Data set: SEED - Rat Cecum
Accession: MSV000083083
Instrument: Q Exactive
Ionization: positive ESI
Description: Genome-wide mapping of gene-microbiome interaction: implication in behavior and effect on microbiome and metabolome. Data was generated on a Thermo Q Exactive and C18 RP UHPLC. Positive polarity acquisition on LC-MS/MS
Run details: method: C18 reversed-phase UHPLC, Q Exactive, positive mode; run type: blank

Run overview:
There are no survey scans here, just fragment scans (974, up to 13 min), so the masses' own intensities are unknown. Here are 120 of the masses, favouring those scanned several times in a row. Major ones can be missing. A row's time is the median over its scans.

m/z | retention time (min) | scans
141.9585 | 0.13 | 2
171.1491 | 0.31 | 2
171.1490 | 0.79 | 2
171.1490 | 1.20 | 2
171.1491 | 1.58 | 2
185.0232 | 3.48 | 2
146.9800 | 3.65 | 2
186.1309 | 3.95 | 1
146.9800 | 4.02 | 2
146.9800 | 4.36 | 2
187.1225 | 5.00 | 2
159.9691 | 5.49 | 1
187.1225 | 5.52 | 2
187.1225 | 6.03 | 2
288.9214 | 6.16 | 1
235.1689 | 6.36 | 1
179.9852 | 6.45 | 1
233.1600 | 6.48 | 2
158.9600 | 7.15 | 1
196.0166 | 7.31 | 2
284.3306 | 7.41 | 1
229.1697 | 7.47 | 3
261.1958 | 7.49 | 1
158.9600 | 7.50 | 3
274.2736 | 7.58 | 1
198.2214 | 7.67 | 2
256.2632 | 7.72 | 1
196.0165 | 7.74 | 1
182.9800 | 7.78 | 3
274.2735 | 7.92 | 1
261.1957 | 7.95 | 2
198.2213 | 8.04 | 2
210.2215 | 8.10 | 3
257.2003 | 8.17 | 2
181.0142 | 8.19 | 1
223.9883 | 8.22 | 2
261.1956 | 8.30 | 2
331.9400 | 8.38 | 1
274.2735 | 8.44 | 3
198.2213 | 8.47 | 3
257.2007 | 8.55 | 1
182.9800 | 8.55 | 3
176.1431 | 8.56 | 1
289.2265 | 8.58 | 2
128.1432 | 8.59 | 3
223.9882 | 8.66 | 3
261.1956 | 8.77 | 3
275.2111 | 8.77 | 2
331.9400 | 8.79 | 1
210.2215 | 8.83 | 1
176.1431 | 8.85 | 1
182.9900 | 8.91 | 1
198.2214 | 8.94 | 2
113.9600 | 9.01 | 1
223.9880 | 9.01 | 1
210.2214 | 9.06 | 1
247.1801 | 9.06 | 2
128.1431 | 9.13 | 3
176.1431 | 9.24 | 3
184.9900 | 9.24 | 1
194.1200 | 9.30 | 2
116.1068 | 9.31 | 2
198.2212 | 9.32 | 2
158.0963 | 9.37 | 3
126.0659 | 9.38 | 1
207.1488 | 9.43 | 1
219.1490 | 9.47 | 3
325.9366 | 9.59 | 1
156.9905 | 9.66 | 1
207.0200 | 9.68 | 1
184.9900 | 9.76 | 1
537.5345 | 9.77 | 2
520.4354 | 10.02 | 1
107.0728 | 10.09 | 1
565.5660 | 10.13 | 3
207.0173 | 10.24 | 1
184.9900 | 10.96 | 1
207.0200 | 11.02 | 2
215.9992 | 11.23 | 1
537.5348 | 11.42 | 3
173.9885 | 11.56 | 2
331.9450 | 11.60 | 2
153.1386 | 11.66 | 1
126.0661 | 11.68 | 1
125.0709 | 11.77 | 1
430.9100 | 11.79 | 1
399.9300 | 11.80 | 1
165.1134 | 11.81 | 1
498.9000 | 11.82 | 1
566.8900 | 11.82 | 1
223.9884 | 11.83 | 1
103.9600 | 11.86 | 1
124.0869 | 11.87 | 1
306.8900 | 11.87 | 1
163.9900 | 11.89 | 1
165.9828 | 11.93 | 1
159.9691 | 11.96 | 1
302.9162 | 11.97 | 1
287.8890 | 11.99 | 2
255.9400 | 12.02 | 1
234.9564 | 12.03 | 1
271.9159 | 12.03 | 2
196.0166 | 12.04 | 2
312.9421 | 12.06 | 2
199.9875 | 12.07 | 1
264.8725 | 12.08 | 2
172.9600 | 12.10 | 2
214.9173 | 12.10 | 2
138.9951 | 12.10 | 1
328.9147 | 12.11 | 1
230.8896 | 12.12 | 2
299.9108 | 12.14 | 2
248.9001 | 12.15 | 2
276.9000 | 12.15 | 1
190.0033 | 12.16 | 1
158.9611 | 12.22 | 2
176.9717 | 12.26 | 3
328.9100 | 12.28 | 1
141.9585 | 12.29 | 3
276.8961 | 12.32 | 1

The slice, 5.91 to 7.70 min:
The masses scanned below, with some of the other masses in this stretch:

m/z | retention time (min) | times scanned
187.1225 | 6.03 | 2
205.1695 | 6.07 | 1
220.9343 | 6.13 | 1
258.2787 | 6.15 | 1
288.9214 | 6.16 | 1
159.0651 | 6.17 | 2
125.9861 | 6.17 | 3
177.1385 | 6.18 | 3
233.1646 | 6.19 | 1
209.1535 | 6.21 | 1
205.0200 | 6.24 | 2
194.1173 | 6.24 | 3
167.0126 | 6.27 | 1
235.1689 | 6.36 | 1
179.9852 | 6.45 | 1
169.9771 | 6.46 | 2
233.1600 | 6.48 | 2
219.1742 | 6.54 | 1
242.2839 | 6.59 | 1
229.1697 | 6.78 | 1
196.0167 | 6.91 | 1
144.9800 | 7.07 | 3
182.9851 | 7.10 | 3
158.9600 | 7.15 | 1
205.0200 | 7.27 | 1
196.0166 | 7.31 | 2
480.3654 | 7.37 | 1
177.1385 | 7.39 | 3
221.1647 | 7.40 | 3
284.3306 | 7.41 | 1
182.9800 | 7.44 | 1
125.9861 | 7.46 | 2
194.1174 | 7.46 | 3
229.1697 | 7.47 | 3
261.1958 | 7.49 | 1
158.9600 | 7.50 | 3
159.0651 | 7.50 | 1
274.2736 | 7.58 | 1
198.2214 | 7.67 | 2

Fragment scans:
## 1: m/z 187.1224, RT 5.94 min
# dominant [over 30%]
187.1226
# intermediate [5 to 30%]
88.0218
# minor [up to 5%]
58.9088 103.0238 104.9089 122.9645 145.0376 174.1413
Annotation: Tentative composition C12H15N2+. This scan alone may not settle the call.

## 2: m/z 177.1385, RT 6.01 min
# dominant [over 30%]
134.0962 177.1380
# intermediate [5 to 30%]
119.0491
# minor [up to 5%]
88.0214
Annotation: Ion C11H17N2+, likely [M+H]+ of C11H16N2; structure open.
Ranked candidates for C11H16N2 [M+H]+:
- 1-(3-Methylphenyl)piperazine, Cc1cccc(N2CCNCC2)c1 (20%)
- 1-(4-methylphenyl)piperazine, Cc1ccc(N2CCNCC2)cc1 (5%)
- Ortho-Methylphenylpiperazine, Cc1ccccc1N1CCNCC1 (3%)
- 1-methyl-3-phenylpiperazine, CN1CCNC(c2ccccc2)C1 (3%)
- not listed (69%)
Fragment ions:
- 134.0962 C9H12N+ (C2H5N lost)
- 177.1380 C11H17N2+ precursor

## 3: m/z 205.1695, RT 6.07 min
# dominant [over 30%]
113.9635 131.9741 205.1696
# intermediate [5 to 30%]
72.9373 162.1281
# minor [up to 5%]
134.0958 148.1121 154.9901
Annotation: Tentative composition C13H21N2+. The call may need more than this one scan. Much of the strong signal is not assigned to this ion.

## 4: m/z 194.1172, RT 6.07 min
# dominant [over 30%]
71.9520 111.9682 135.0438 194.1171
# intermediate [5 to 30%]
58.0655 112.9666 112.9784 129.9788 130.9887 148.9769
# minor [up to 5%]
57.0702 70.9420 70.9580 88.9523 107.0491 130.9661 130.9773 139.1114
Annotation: Ion C11H16NO2+, likely [M]+ of C11H16NO2; structure open.

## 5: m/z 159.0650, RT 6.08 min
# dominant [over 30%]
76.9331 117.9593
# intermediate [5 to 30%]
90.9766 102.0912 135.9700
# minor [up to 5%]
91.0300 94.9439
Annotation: Likely inorganic or metal-containing ion.

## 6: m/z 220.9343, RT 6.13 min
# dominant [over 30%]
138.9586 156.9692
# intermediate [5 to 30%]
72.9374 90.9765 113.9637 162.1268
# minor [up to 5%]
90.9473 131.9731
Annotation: Likely inorganic or metal-containing ion.

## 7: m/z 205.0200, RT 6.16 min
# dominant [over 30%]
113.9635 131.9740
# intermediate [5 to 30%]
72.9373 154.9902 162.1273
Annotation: Likely inorganic or metal-containing ion.

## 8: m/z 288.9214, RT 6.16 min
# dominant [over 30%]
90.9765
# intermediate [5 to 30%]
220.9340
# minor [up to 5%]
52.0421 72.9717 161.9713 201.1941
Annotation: Likely inorganic or metal-containing ion.

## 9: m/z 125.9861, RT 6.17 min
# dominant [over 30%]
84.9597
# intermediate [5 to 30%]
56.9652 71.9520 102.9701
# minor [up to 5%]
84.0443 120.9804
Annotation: Likely calcium adduct ion: CaC3H4NO2+.

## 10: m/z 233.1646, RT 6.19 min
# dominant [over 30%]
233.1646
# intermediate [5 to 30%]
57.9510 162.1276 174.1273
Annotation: Ion C14H21N2O+, likely [M+H]+ of C14H20N2O; structure open.
Fragment ions:
- 162.1276 C11H16N+ (C3H5NO lost)
- 174.1273 C12H16N+ (C2H5NO lost)
- 233.1646 C14H21N2O+ precursor

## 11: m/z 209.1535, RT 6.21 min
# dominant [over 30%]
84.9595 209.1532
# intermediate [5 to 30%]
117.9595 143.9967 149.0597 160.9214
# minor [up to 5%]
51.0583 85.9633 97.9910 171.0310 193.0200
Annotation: Tentative composition C13H21O2+. This scan alone may not settle the call.

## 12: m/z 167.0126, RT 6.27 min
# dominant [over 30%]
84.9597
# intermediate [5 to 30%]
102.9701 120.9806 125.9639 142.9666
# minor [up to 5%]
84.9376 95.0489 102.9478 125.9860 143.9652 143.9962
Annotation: Likely inorganic or metal-containing ion.

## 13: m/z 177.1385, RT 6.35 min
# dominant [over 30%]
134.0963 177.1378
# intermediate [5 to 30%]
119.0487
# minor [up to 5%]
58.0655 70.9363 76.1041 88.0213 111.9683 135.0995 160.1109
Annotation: Ion formula C11H17N2+; adduct and structure open. This scan alone may not settle the call.
Ranked candidates for C11H16N2 [M+H]+:
- 1-methyl-3-phenylpiperazine, CN1CCNC(c2ccccc2)C1 (14%)
- 1-(3-Methylphenyl)piperazine, Cc1cccc(N2CCNCC2)c1 (9%)
- 1-(4-methylphenyl)piperazine, Cc1ccc(N2CCNCC2)cc1 (3%)
- not listed (74%)
Fragment ions:
- 58.0655 C3H8N+
- 134.0963 C9H12N+ (C2H5N lost)
- 177.1378 C11H17N2+ precursor

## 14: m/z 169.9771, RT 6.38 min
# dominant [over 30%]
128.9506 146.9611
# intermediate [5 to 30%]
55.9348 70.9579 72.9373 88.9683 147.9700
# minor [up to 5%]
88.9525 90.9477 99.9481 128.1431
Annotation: Likely inorganic or metal-containing ion.

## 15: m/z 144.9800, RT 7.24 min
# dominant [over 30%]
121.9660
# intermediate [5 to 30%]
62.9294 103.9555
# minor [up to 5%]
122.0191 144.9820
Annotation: Likely inorganic or metal-containing ion. This scan alone may not settle the call.

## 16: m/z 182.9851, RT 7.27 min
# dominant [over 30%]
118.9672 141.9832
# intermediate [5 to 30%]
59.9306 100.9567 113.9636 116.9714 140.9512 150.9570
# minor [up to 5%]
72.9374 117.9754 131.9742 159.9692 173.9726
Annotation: Likely inorganic or metal-containing ion.

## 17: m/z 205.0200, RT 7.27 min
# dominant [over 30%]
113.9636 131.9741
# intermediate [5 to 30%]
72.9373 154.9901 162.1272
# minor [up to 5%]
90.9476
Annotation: Likely inorganic or metal-containing ion.

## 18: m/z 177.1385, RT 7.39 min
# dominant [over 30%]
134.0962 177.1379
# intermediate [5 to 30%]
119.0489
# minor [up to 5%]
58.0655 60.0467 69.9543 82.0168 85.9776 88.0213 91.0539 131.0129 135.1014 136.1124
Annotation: Ion C11H17N2+, likely [M+H]+ of C11H16N2; structure open.
Ranked candidates for C11H16N2 [M+H]+:
- 1-(3-Methylphenyl)piperazine, Cc1cccc(N2CCNCC2)c1 (20%)
- 1-(4-methylphenyl)piperazine, Cc1ccc(N2CCNCC2)cc1 (5%)
- Ortho-Methylphenylpiperazine, Cc1ccccc1N1CCNCC1 (3%)
- 1-methyl-3-phenylpiperazine, CN1CCNC(c2ccccc2)C1 (3%)
- not listed (69%)
Fragment ions:
- 58.0655 C3H8N+
- 91.0539 C7H7+ (C4H10N2 lost)
- 134.0962 C9H12N+ (C2H5N lost)
- 136.1124 C9H14N+ (C2H3N lost)
- 177.1379 C11H17N2+ precursor

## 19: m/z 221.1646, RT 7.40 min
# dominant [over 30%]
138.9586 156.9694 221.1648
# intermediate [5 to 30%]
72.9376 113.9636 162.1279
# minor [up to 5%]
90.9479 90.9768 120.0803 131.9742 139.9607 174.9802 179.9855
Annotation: Likely inorganic or metal-containing ion.

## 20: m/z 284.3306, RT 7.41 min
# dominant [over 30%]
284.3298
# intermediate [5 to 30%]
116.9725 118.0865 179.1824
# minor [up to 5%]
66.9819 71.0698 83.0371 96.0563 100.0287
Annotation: Tentative composition C19H42N+.

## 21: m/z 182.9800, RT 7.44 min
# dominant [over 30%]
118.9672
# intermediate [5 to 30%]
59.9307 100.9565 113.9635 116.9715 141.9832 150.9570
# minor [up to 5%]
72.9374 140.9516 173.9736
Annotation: Likely inorganic or metal-containing ion.

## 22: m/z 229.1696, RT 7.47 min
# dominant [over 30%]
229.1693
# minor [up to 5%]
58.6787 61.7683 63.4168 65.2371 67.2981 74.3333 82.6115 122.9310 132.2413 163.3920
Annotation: Tentative composition C15H21N2+. This scan alone may not settle the call.

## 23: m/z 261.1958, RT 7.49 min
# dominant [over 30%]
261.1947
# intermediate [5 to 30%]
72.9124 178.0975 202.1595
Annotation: Tentative composition C16H25N2O+.

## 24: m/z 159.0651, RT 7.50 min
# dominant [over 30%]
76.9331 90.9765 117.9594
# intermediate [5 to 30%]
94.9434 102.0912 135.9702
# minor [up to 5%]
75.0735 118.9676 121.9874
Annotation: Likely inorganic or metal-containing ion.

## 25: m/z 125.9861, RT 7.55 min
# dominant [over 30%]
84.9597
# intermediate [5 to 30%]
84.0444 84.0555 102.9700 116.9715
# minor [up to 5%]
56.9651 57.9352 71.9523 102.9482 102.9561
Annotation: Likely inorganic or metal-containing ion.

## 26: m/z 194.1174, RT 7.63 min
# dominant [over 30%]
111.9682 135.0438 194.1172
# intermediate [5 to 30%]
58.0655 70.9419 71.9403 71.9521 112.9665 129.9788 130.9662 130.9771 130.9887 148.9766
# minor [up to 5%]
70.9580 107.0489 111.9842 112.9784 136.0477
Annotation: Ion C11H16NO2+, likely [M]+ of C11H16NO2; structure open.

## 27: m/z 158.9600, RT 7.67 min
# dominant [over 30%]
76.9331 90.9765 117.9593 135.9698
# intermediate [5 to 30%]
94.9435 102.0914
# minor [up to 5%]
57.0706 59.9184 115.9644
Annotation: Likely inorganic or metal-containing ion.

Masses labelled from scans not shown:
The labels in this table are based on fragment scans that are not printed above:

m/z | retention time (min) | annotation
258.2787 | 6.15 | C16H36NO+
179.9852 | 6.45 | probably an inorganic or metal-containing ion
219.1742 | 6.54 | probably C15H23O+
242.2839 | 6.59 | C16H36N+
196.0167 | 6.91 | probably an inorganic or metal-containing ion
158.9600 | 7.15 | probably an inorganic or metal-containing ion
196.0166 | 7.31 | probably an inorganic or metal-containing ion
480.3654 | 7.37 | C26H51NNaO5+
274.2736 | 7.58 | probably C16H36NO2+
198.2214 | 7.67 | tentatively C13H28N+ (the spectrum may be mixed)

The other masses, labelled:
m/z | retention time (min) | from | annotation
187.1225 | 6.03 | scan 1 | tentatively C12H15N2+
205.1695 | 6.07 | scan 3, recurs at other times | tentatively C13H21N2+ (the spectrum may be mixed) (perhaps background, or a peak's tail)
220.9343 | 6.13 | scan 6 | probably an inorganic or metal-containing ion
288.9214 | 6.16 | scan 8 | probably an inorganic or metal-containing ion
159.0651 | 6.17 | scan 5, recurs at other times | probably an inorganic or metal-containing ion (perhaps background, or a peak's tail)
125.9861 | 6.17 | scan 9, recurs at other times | probably a calcium adduct ion (perhaps background, or a peak's tail)
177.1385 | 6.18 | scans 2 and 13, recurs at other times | probably C11H16N2 [M+H]+ (perhaps background, or a peak's tail)
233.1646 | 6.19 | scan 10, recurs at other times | probably C14H20N2O [M+H]+ (perhaps background, or a peak's tail)
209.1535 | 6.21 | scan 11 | tentatively C13H21O2+
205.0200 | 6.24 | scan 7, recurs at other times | probably an inorganic or metal-containing ion (perhaps background, or a peak's tail)
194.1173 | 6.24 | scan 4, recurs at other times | probably C11H16NO2 [M]+ (perhaps background, or a peak's tail)
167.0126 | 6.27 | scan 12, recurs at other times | probably an inorganic or metal-containing ion (perhaps background, or a peak's tail)
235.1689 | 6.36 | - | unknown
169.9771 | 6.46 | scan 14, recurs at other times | probably an inorganic or metal-containing ion (perhaps background, or a peak's tail)
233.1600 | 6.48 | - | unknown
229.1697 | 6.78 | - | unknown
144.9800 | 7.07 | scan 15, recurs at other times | probably an inorganic or metal-containing ion (perhaps background, or a peak's tail)
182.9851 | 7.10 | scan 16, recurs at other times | probably an inorganic or metal-containing ion (perhaps background, or a peak's tail)
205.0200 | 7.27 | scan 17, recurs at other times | probably an inorganic or metal-containing ion (perhaps background, or a peak's tail)
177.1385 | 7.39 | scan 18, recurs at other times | probably C11H16N2 [M+H]+ (perhaps background, or a peak's tail)
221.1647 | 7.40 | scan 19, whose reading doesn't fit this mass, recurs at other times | unknown (perhaps background, or a peak's tail)
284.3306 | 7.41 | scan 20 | tentatively C19H42N+
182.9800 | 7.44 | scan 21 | probably an inorganic or metal-containing ion
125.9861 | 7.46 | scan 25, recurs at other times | probably an inorganic or metal-containing ion (perhaps background, or a peak's tail)
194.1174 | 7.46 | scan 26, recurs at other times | probably C11H16NO2 [M]+ (perhaps background, or a peak's tail)
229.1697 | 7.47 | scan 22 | tentatively C15H21N2+
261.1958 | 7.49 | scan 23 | tentatively C16H25N2O+
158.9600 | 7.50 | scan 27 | probably an inorganic or metal-containing ion
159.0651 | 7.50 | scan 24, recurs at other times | probably an inorganic or metal-containing ion (perhaps background, or a peak's tail)